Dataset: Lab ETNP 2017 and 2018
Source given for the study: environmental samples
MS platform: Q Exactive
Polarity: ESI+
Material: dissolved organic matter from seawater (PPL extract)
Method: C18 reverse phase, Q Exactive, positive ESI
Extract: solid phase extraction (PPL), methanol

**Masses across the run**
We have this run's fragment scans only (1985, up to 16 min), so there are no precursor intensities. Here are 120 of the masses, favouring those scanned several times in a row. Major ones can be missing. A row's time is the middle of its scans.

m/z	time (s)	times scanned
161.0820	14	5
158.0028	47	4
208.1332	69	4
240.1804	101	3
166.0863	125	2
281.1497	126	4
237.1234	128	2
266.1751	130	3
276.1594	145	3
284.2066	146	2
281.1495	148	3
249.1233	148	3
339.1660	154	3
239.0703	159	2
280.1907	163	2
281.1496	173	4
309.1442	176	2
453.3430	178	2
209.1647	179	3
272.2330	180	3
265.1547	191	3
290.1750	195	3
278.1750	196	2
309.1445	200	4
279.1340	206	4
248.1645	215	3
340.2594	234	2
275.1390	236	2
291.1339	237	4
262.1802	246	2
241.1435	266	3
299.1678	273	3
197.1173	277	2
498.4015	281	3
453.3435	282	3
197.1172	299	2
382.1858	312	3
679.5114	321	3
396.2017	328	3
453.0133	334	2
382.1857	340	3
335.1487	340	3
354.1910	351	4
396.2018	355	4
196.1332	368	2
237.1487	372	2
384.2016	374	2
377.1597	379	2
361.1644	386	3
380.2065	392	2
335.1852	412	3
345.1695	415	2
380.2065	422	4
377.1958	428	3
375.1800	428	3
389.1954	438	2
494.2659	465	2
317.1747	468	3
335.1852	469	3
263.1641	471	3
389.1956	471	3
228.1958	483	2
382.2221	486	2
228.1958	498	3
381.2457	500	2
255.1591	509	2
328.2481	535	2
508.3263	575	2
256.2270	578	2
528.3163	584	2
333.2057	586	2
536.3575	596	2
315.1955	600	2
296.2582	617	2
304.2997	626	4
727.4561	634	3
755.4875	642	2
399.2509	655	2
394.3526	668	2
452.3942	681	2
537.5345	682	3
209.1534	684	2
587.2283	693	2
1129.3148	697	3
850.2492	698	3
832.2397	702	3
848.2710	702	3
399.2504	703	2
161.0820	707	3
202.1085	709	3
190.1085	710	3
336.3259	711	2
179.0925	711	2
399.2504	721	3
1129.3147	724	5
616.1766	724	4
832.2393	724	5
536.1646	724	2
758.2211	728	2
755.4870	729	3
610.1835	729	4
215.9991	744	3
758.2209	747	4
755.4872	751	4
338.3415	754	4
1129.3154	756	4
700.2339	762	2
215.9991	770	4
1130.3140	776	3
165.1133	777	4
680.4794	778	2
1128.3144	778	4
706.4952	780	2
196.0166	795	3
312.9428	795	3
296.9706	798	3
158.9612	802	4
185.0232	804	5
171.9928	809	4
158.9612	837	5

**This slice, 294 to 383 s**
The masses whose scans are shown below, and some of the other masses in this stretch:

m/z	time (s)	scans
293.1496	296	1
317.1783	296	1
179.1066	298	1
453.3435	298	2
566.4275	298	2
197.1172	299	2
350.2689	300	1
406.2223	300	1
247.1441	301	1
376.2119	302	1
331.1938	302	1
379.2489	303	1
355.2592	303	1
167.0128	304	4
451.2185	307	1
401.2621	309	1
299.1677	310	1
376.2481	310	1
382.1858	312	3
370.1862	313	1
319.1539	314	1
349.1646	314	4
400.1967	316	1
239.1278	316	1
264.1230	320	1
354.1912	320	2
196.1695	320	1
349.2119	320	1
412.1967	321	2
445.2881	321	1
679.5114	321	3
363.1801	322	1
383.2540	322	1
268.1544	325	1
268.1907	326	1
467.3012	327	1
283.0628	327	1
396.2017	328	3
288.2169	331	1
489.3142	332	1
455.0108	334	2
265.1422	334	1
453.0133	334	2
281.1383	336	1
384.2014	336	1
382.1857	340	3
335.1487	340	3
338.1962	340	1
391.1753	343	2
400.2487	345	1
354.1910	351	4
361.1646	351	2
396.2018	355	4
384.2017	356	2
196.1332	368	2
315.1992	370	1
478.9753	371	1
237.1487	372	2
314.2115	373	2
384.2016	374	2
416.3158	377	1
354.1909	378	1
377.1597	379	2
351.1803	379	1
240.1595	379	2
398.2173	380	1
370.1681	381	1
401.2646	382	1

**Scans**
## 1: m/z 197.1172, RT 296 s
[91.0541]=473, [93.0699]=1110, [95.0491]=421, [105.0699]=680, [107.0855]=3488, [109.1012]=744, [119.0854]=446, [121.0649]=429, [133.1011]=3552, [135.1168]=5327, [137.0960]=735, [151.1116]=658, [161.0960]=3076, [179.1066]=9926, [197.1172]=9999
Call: C11H16O3, seen as [M+H]+. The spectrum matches Loliolide, CC1(C)CC(O)CC2(C)OC(=O)C=C12 (MSI level 2).
Annotated peaks:
- m/z 91.0541 C7H7+
- m/z 93.0699 C7H9+
- m/z 95.0491 C6H7O+
- m/z 105.0699 C8H9+
- m/z 107.0855 C8H11+
- m/z 109.1012 C8H13+
- m/z 119.0854 C9H11+
- m/z 121.0649 C8H9O+
- m/z 133.1011 C10H13+
- m/z 135.1168 C10H15+
- m/z 137.0960 C9H13O+
- m/z 151.1116 C10H15O+
- m/z 161.0960 C11H13O+
- m/z 179.1066 C11H15O2+
- m/z 197.1172 precursor

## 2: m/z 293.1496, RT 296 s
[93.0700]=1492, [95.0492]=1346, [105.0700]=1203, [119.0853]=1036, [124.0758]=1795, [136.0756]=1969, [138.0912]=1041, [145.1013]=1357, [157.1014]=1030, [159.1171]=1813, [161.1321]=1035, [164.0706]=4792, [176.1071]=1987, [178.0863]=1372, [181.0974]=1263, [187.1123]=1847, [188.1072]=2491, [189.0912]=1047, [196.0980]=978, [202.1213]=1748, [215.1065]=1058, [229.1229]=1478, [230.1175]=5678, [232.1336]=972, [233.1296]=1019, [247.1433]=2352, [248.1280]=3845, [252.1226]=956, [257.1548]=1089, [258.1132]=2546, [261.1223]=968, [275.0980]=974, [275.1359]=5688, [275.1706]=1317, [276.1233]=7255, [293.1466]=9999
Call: Losses from the precursor: NH3 to 276.1233, H2O + NH3 to 258.1132, CH3NO to 248.1280, CH2O2 to 247.1433. By mass alone: 161.1321 C12H17+, 159.1171 C12H15+, 157.1014 C12H13+, 145.1013 C11H13+, 138.0912 C8H12NO+, 136.0756 C8H10NO+, 124.0758 C7H10NO+, 119.0853 C9H11+, 105.0700 C8H9+, 95.0492 C6H7O+, 93.0700 C7H9+. Possible markers: 136.0756 (tyrosine immonium). Formula: undetermined. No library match.

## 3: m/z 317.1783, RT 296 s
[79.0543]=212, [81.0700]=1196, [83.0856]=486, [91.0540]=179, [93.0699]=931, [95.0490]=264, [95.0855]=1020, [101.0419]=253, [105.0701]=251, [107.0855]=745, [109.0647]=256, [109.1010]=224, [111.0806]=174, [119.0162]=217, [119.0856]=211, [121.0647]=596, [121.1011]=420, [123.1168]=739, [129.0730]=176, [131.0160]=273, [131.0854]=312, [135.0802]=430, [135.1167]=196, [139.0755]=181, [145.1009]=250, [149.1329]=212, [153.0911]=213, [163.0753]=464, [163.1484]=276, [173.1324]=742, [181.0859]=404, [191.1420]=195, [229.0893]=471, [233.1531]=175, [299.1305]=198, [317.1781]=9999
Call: Tentative composition C16H29O4S+. This ion alone may not settle the call.
Annotated peaks:
- m/z 79.0543 C6H7+
- m/z 81.0700 C6H9+
- m/z 83.0856 C6H11+
- m/z 91.0540 C7H7+
- m/z 93.0699 C7H9+
- m/z 95.0490 C6H7O+
- m/z 95.0855 C7H11+
- m/z 101.0419 C5H9S+
- m/z 105.0701 C8H9+
- m/z 107.0855 C8H11+
- m/z 109.0647 C7H9O+
- m/z 109.1010 C8H13+
- m/z 111.0806 C7H11O+
- m/z 119.0162 C4H7O2S+
- m/z 119.0856 C9H11+
- m/z 121.0647 C8H9O+
- m/z 121.1011 C9H13+
- m/z 123.1168 C9H15+
- m/z 129.0730 C7H13S+
- m/z 131.0160 C5H7O2S+
- m/z 131.0854 C10H11+
- m/z 135.0802 C9H11O+
- m/z 135.1167 C10H15+
- m/z 139.0755 C8H11O2+
- m/z 145.1009 C11H13+
- m/z 149.1329 C11H17+
- m/z 153.0911 C9H13O2+
- m/z 163.0753 C10H11O2+
- m/z 163.1484 C12H19+
- m/z 173.1324 C13H17+
- m/z 181.0859 C10H13O3+
- m/z 229.0893 C11H17O3S+
- m/z 233.1531 C15H21O2+
- m/z 317.1781 precursor

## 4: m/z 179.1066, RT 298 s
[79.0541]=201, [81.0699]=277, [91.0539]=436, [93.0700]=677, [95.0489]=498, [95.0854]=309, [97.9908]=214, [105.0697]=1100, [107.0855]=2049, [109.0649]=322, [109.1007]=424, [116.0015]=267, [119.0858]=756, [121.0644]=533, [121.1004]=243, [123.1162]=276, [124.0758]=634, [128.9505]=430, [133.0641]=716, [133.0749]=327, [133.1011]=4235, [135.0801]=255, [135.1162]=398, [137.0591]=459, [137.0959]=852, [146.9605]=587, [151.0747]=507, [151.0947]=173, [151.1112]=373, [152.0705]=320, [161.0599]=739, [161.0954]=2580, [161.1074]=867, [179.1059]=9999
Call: Elutes with scan 1, and together they fit one molecule, C11H16O3, as [M+H]+ there and [M+H-H2O]+ here. The ion is then C11H15O2+.
Chance of each structure:
- Loliolide, CC1(C)CC(O)CC2(C)OC(=O)C=C12 as [M+H-H2O]+ (0.19)
- 4a,7-dimethyl-6,8a-dihydro-5H-chromen-2-one, CC1=CC2OC(=O)C=CC2(C)CC1 as [M+H]+ (0.04)
- other (0.77)
Annotated peaks:
- m/z 79.0541 C6H7+
- m/z 81.0699 C6H9+
- m/z 91.0539 C7H7+
- m/z 93.0700 C7H9+
- m/z 95.0489 C6H7O+
- m/z 95.0854 C7H11+
- m/z 105.0697 C8H9+
- m/z 107.0855 C8H11+
- m/z 109.0649 C7H9O+
- m/z 109.1007 C8H13+
- m/z 119.0858 C9H11+
- m/z 121.0644 C8H9O+
- m/z 121.1004 C9H13+
- m/z 123.1162 C9H15+
- m/z 133.0641 C9H9O+
- m/z 133.1011 C10H13+
- m/z 135.0801 C9H11O+
- m/z 135.1162 C10H15+
- m/z 137.0591 C8H9O2+
- m/z 137.0959 C9H13O+
- m/z 151.0747 C9H11O2+
- m/z 151.1112 C10H15O+
- m/z 161.0954 C11H13O+
- m/z 179.1059 precursor

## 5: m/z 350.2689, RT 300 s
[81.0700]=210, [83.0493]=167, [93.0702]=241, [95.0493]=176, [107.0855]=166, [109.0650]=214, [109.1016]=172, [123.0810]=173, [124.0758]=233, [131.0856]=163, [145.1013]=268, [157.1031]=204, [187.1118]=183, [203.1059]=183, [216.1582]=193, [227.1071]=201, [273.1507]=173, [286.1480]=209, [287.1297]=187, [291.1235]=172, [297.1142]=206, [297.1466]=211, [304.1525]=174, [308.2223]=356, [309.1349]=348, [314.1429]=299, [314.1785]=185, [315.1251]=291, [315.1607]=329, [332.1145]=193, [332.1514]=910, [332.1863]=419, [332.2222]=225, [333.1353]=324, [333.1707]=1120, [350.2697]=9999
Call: Tentative composition C21H36NO3+.

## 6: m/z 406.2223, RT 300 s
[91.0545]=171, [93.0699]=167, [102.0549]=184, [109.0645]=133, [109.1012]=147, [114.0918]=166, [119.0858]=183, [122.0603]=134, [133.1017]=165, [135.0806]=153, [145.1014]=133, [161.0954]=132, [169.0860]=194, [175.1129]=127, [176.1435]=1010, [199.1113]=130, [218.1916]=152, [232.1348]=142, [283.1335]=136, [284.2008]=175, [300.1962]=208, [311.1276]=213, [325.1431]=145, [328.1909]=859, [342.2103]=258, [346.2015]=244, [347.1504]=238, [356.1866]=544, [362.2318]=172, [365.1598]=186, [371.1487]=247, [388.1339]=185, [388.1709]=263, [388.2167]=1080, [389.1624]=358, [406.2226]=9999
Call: C22H32NO6+; most likely C22H31NO6 as [M+H]+. No structure assigned.
Annotated peaks:
- m/z 91.0545 C7H7+
- m/z 93.0699 C7H9+
- m/z 102.0549 C4H8NO2+
- m/z 109.0645 C7H9O+
- m/z 109.1012 C8H13+
- m/z 114.0918 C6H12NO+
- m/z 119.0858 C9H11+
- m/z 122.0603 C7H8NO+
- m/z 133.1017 C10H13+
- m/z 135.0806 C9H11O+
- m/z 145.1014 C11H13+
- m/z 161.0954 C11H13O+
- m/z 169.0860 C9H13O3+
- m/z 176.1435 C12H18N+
- m/z 199.1113 C14H15O+
- m/z 284.2008 C19H26NO+
- m/z 300.1962 C19H26NO2+
- m/z 311.1276 C19H19O4+
- m/z 325.1431 C20H21O4+
- m/z 328.1909 C20H26NO3+
- m/z 346.2015 C20H28NO4+
- m/z 356.1866 C21H26NO4+
- m/z 362.2318 C21H32NO4+
- m/z 406.2226 precursor

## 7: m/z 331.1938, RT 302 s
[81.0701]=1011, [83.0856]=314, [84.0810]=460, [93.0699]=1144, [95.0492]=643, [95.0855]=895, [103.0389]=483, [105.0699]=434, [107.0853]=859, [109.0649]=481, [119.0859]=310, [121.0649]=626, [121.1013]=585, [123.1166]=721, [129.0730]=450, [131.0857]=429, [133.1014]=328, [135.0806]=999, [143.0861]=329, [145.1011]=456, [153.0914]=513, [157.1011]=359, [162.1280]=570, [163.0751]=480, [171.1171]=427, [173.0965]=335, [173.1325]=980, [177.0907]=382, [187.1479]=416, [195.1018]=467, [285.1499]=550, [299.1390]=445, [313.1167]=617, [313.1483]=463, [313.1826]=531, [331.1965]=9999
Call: Losses from the precursor: H2O to 313.1826. By mass alone: 173.1325 C13H17+, 171.1171 C13H15+, 162.1280 C11H16N+, 157.1011 C12H13+, 153.0914 C9H13O2+, 145.1011 C11H13+, 133.1014 C10H13+, 131.0857 C10H11+, 123.1166 C9H15+, 121.1013 C9H13+, 121.0649 C8H9O+, 119.0859 C9H11+, 109.0649 C7H9O+, 107.0853 C8H11+, 105.0699 C8H9+, 103.0389 C4H7O3+, 95.0855 C7H11+, 95.0492 C6H7O+, 93.0699 C7H9+, 84.0810 C5H10N+, 83.0856 C6H11+, 81.0701 C6H9+. Possible markers: 84.0810 (lysine or pipecolate immonium). Formula: undetermined. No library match.

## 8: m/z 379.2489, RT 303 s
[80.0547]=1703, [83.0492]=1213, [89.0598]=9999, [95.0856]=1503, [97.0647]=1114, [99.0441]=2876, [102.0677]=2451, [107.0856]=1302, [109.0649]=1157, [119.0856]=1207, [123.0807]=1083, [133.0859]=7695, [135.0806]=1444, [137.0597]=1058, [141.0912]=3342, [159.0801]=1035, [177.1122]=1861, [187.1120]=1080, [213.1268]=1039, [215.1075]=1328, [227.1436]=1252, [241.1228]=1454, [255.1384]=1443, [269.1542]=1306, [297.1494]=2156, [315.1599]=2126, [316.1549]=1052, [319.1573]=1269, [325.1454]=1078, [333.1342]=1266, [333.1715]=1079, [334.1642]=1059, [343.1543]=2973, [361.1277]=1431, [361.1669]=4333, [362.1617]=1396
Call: Tentative composition C22H35O5+. A better scan would help confirm this.
Annotated peaks:
- m/z 83.0492 C5H7O+
- m/z 95.0856 C7H11+
- m/z 97.0647 C6H9O+
- m/z 99.0441 C5H7O2+
- m/z 107.0856 C8H11+
- m/z 109.0649 C7H9O+
- m/z 119.0856 C9H11+
- m/z 123.0807 C8H11O+
- m/z 135.0806 C9H11O+
- m/z 137.0597 C8H9O2+
- m/z 141.0912 C8H13O2+
- m/z 159.0801 C11H11O+
- m/z 187.1120 C13H15O+

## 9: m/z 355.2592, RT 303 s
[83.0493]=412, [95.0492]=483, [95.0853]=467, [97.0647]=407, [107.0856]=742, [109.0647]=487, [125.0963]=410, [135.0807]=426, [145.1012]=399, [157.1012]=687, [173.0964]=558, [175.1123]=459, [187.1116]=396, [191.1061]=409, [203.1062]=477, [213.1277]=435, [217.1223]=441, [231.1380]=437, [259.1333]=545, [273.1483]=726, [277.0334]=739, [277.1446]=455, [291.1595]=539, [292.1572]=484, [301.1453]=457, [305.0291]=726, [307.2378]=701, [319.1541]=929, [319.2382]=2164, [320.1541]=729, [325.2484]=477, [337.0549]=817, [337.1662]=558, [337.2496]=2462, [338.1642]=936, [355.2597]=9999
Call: C19H35N2O4+; most likely C19H34N2O4 as [M+H]+. No structure assigned.
Annotated peaks:
- m/z 83.0493 C5H7O+
- m/z 95.0492 C6H7O+
- m/z 95.0853 C7H11+
- m/z 97.0647 C6H9O+
- m/z 107.0856 C8H11+
- m/z 109.0647 C7H9O+
- m/z 125.0963 C8H13O+
- m/z 135.0807 C9H11O+
- m/z 145.1012 C11H13+
- m/z 157.1012 C12H13+
- m/z 173.0964 C12H13O+
- m/z 175.1123 C12H15O+
- m/z 187.1116 C13H15O+
- m/z 191.1061 C12H15O2+
- m/z 307.2378 C18H31N2O2+
- m/z 319.2382 C19H31N2O2+
- m/z 325.2484 C18H33N2O3+
- m/z 337.2496 C19H33N2O3+
- m/z 355.2597 precursor

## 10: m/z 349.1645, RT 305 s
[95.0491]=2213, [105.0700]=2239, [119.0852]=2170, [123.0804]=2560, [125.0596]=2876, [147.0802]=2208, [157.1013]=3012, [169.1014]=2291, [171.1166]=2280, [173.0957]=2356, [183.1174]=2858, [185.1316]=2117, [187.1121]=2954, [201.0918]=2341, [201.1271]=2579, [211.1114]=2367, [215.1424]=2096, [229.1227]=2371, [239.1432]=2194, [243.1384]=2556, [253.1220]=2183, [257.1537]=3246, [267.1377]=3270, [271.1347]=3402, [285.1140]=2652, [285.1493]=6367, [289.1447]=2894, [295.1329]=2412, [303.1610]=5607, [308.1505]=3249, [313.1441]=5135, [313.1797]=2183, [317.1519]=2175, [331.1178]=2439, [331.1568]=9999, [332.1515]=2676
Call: Losses from the precursor: 2 H2O to 313.1441, C2H4O2 to 289.1447, CH2O2 + H2O to 285.1493, C6H10O5 to 187.1121. By mass alone: 173.0957 C12H13O+, 171.1166 C13H15+, 169.1014 C13H13+, 157.1013 C12H13+, 125.0596 C7H9O2+, 123.0804 C8H11O+, 119.0852 C9H11+, 105.0700 C8H9+, 95.0491 C6H7O+. Formula: undetermined. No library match.

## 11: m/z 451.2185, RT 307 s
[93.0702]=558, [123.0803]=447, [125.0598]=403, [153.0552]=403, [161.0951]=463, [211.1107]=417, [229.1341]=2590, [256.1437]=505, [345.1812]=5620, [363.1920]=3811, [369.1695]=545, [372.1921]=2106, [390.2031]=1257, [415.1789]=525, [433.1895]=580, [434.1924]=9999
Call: Tentative composition C21H31N4O7+.
Annotated peaks:
- m/z 93.0702 C7H9+
- m/z 123.0803 C8H11O+
- m/z 125.0598 C7H9O2+
- m/z 153.0552 C8H9O3+
- m/z 229.1341 C14H17N2O+
- m/z 256.1437 C15H18N3O+
- m/z 345.1812 C19H25N2O4+
- m/z 363.1920 C19H27N2O5+
- m/z 372.1921 C20H26N3O4+
- m/z 390.2031 C20H28N3O5+
- m/z 434.1924 C21H28N3O7+

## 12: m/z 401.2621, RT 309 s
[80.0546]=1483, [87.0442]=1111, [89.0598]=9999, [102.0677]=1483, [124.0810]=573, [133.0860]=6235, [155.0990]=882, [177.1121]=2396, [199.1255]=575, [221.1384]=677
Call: By mass alone: 133.0860 C6H13O3+, 89.0598 C4H9O2+, 87.0442 C4H7O2+. Possible markers: 133.0860 (polyethylene glycol unit), 89.0598 (polyethylene glycol unit). Formula: undetermined. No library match.

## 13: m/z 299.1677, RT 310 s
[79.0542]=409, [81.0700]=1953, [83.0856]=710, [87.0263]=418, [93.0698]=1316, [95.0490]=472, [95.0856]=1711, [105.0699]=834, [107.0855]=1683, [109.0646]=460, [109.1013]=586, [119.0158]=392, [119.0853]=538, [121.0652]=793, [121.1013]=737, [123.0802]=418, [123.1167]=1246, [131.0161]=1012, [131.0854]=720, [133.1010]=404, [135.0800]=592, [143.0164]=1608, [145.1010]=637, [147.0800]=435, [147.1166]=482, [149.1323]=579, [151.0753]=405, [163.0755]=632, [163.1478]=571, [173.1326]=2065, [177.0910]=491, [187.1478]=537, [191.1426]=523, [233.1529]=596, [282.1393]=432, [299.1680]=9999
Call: Tentative composition C16H27O3S+.
Annotated peaks:
- m/z 79.0542 C6H7+
- m/z 81.0700 C6H9+
- m/z 83.0856 C6H11+
- m/z 87.0263 C4H7S+
- m/z 93.0698 C7H9+
- m/z 95.0490 C6H7O+
- m/z 95.0856 C7H11+
- m/z 105.0699 C8H9+
- m/z 107.0855 C8H11+
- m/z 109.0646 C7H9O+
- m/z 109.1013 C8H13+
- m/z 119.0158 C4H7O2S+
- m/z 119.0853 C9H11+
- m/z 121.0652 C8H9O+
- m/z 121.1013 C9H13+
- m/z 123.0802 C8H11O+
- m/z 123.1167 C9H15+
- m/z 131.0161 C5H7O2S+
- m/z 131.0854 C10H11+
- m/z 133.1010 C10H13+
- m/z 135.0800 C9H11O+
- m/z 143.0164 C6H7O2S+
- m/z 145.1010 C11H13+
- m/z 147.0800 C10H11O+
- m/z 147.1166 C11H15+
- m/z 149.1323 C11H17+
- m/z 151.0753 C9H11O2+
- m/z 163.0755 C10H11O2+
- m/z 163.1478 C12H19+
- m/z 173.1326 C13H17+
- m/z 177.0910 C11H13O2+
- m/z 187.1478 C14H19+
- m/z 191.1426 C13H19O+
- m/z 233.1529 C15H21O2+
- m/z 299.1680 precursor

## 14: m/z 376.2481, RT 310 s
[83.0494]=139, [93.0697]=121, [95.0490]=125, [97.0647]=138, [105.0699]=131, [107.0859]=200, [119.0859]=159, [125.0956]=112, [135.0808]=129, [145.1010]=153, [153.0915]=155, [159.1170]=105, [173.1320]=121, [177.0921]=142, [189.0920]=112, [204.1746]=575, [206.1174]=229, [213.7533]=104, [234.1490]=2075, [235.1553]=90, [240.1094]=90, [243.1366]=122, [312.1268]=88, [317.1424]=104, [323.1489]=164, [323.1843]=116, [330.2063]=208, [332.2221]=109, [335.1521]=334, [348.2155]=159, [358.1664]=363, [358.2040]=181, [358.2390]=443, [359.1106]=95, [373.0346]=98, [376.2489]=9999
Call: [M+H]+ of C22H33NO4, probably Neotuberostemonine, CCC1C2CCCCN3C(C4CC(C)C(=O)O4)CC(C4C(C)C(=O)OC14)C23.
Chance of each structure for C22H33NO4 [M+H]+:
- Neotuberostemonine, CCC1C2CCCCN3C(C4CC(C)C(=O)O4)CC(C4C(C)C(=O)OC14)C23 (0.78)
- other (0.22)
Annotated peaks:
- m/z 83.0494 C5H7O+
- m/z 93.0697 C7H9+
- m/z 95.0490 C6H7O+
- m/z 97.0647 C6H9O+
- m/z 105.0699 C8H9+
- m/z 107.0859 C8H11+
- m/z 119.0859 C9H11+
- m/z 125.0956 C8H13O+
- m/z 135.0808 C9H11O+
- m/z 145.1010 C11H13+
- m/z 153.0915 C9H13O2+
- m/z 159.1170 C12H15+
- m/z 173.1320 C13H17+
- m/z 204.1746 C14H22N+
- m/z 206.1174 C12H16NO2+
- m/z 234.1490 C14H20NO2+
- m/z 330.2063 C20H28NO3+
- m/z 332.2221 C20H30NO3+
- m/z 376.2489 precursor

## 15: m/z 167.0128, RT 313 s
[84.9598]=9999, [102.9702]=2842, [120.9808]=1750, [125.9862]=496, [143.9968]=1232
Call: Likely inorganic or metal-containing ion.

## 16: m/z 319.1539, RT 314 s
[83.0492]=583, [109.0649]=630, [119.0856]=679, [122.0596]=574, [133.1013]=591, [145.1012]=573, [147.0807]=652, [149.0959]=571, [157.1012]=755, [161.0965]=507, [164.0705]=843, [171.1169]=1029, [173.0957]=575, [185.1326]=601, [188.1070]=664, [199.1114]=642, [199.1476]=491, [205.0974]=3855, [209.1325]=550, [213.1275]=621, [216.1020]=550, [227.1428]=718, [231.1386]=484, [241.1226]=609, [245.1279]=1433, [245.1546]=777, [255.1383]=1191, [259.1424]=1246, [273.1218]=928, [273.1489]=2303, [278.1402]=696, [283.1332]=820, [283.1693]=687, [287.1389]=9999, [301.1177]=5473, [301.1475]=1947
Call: Losses from the precursor: CH2O2 to 273.1489, CH2O2 + H2O to 255.1383. By mass alone: 173.0957 C12H13O+, 171.1169 C13H15+, 157.1012 C12H13+, 149.0959 C10H13O+, 145.1012 C11H13+, 133.1013 C10H13+, 122.0596 C7H8NO+, 119.0856 C9H11+, 109.0649 C7H9O+, 83.0492 C5H7O+. Formula: undetermined. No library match.

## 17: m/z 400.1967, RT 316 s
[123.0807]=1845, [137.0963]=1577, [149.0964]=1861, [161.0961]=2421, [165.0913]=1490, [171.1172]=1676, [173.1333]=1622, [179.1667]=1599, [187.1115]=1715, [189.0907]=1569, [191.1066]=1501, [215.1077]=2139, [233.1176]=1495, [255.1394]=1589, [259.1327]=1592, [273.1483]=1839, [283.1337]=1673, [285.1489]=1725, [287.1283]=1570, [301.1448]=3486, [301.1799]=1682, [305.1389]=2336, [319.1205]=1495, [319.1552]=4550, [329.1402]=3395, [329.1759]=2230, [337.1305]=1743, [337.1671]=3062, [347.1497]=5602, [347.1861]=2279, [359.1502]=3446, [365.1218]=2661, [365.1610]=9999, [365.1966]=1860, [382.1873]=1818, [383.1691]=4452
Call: C19H30NO8+; most likely C19H26O8 as [M+NH4]+. No structure assigned.
Annotated peaks:
- m/z 123.0807 C8H11O+
- m/z 137.0963 C9H13O+
- m/z 149.0964 C10H13O+
- m/z 161.0961 C11H13O+
- m/z 165.0913 C10H13O2+
- m/z 171.1172 C13H15+
- m/z 173.1333 C13H17+
- m/z 187.1115 C13H15O+
- m/z 189.0907 C12H13O2+
- m/z 191.1066 C12H15O2+
- m/z 215.1077 C14H15O2+
- m/z 233.1176 C14H17O3+
- m/z 259.1327 C16H19O3+
- m/z 273.1483 C17H21O3+
- m/z 283.1337 C18H19O3+
- m/z 285.1489 C18H21O3+
- m/z 287.1283 C17H19O4+
- m/z 305.1389 C17H21O5+
- m/z 347.1497 C19H23O6+
- m/z 383.1691 C19H27O8+

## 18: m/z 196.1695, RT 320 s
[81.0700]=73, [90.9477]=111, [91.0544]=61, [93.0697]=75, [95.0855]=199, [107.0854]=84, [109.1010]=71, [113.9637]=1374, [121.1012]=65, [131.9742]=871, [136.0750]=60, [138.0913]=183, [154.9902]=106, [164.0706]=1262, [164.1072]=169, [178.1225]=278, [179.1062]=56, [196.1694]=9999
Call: Tentative composition C12H22NO+. This spectrum alone may not be enough to confirm it.

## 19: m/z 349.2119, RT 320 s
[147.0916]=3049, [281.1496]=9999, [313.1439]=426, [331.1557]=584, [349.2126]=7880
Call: Tentative composition C19H29N2O4+.
Annotated peaks:
- m/z 147.0916 C9H11N2+
- m/z 281.1496 C14H21N2O4+
- m/z 349.2126 precursor

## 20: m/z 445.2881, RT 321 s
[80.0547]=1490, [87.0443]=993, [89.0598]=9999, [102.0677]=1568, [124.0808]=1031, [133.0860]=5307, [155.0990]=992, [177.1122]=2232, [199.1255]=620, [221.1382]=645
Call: By mass alone: 133.0860 C6H13O3+, 89.0598 C4H9O2+, 87.0443 C4H7O2+. Possible markers: 133.0860 (polyethylene glycol unit), 89.0598 (polyethylene glycol unit). Formula: undetermined. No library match.

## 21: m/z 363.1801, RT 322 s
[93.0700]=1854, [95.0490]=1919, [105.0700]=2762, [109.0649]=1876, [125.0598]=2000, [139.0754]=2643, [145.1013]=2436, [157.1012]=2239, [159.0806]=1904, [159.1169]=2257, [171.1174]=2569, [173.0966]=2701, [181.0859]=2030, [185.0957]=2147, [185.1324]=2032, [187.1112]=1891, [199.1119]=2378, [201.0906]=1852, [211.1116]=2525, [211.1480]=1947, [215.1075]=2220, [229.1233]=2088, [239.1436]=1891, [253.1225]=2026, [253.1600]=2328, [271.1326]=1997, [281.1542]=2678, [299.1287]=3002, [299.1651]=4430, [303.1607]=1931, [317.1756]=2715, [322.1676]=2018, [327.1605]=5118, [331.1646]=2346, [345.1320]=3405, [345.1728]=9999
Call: Losses from the precursor: CH2O2 to 317.1756, CH2O2 + H2O to 299.1651. By mass alone: 159.1169 C12H15+, 157.1012 C12H13+, 145.1013 C11H13+, 139.0754 C8H11O2+, 125.0598 C7H9O2+, 109.0649 C7H9O+, 105.0700 C8H9+, 95.0490 C6H7O+, 93.0700 C7H9+. Formula: undetermined. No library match.

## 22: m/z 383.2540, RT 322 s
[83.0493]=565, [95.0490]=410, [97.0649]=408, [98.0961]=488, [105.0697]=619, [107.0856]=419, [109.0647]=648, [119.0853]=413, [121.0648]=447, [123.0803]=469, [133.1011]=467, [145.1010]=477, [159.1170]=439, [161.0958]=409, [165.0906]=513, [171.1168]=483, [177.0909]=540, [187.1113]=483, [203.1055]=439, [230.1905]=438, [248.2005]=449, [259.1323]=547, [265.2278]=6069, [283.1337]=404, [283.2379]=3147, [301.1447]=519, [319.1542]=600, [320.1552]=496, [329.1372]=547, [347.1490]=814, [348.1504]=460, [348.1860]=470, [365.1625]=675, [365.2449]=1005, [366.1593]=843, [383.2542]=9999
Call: C20H35N2O5+; most likely C20H34N2O5 as [M+H]+. No structure assigned.
Annotated peaks:
- m/z 83.0493 C5H7O+
- m/z 95.0490 C6H7O+
- m/z 97.0649 C6H9O+
- m/z 98.0961 C6H12N+
- m/z 105.0697 C8H9+
- m/z 107.0856 C8H11+
- m/z 109.0647 C7H9O+
- m/z 119.0853 C9H11+
- m/z 121.0648 C8H9O+
- m/z 123.0803 C8H11O+
- m/z 133.1011 C10H13+
- m/z 145.1010 C11H13+
- m/z 159.1170 C12H15+
- m/z 161.0958 C11H13O+
- m/z 165.0906 C10H13O2+
- m/z 171.1168 C13H15+
- m/z 177.0909 C11H13O2+
- m/z 187.1113 C13H15O+
- m/z 230.1905 C16H24N+
- m/z 248.2005 C16H26NO+
- m/z 265.2278 C16H29N2O+
- m/z 283.2379 C16H31N2O2+
- m/z 383.2542 precursor

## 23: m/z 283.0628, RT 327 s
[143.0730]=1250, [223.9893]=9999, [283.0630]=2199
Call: Losses from the precursor: C3H9N to 223.9893. Candidate ion formulas, none certain: C16H12ClN2O+, score 0.64. The first would be C16H11ClN2O as [M+H]+. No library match.

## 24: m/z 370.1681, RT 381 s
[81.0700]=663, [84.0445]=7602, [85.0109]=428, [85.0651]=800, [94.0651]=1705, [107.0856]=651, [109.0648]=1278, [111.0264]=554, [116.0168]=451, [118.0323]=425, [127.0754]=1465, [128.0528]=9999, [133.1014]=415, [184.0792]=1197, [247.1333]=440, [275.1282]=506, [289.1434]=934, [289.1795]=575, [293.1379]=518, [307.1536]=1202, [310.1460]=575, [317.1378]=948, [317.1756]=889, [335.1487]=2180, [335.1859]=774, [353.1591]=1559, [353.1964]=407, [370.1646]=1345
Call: By mass alone: 127.0754 C7H11O2+, 109.0648 C7H9O+, 107.0856 C8H11+, 94.0651 C6H8N+, 85.0651 C5H9O+, 84.0445 C4H6NO+, 81.0700 C6H9+. Possible markers: 84.0445 (glutamate or glutamine fragment). Candidate ion formulas, none certain: C18H28NO5S+, score 0.44. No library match.

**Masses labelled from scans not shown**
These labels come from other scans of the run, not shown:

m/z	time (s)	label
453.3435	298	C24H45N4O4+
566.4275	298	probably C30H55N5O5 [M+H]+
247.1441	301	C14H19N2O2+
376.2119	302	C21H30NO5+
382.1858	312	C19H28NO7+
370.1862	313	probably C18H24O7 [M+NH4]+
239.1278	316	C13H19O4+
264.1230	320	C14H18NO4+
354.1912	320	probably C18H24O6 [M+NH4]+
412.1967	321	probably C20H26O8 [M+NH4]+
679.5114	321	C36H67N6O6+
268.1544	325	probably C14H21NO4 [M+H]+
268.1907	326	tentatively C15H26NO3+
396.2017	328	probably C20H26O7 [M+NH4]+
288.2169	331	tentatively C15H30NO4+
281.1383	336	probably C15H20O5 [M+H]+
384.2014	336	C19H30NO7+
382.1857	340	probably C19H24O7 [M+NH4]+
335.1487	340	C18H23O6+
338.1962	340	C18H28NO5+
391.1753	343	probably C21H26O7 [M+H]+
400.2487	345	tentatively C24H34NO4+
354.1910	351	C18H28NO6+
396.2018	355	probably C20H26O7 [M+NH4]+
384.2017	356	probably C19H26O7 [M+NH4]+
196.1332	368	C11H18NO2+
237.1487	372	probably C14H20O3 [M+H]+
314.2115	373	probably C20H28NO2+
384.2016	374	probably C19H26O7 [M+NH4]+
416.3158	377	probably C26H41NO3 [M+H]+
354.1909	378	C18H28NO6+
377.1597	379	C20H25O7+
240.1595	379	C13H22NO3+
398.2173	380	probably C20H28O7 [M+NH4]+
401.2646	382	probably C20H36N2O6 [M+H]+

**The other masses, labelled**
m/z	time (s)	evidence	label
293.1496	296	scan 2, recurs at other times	unlabelled (perhaps background, or a peak's tail)
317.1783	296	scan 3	tentatively C16H29O4S+
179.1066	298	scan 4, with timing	probably [M+H-H2O]+ of the molecule that gives 197.1172 (putatively Loliolide)
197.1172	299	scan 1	putatively Loliolide, C11H16O3 [M+H]+
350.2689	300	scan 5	tentatively C21H36NO3+
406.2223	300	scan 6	probably C22H31NO6 [M+H]+
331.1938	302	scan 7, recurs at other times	unlabelled (perhaps background, or a peak's tail)
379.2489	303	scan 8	tentatively C22H35O5+
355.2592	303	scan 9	probably C19H34N2O4 [M+H]+
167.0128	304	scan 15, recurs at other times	probably an inorganic or metal-containing ion (perhaps background, or a peak's tail)
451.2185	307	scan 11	tentatively C21H31N4O7+
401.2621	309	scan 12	unlabelled
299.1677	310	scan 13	tentatively C16H27O3S+
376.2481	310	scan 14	likely Neotuberostemonine, C22H33NO4 [M+H]+
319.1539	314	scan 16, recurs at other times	unlabelled (perhaps background, or a peak's tail)
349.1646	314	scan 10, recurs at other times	unlabelled (perhaps background, or a peak's tail)
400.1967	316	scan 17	probably C19H26O8 [M+NH4]+
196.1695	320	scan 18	tentatively C12H22NO+
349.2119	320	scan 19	tentatively C19H29N2O4+
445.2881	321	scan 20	unlabelled
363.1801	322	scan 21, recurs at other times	unlabelled (perhaps background, or a peak's tail)
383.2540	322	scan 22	probably C20H34N2O5 [M+H]+
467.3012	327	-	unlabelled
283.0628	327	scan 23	unlabelled
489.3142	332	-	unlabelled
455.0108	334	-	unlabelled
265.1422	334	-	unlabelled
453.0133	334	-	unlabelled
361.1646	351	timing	probably [M+H-H2O]+ of the molecule that gives 396.2018 (C20H26O7)
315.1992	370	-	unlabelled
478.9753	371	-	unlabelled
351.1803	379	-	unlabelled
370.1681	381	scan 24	unlabelled

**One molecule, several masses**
- At 299 s, 2 masses probably come from one molecule, putatively Loliolide (C11H16O3): 197.1172 [M+H]+ and 179.1066 [M+H-H2O]+.
- At 355 s, 2 masses probably come from one molecule, C20H26O7: 396.2018 [M+NH4]+ and 361.1646 [M+H-H2O]+.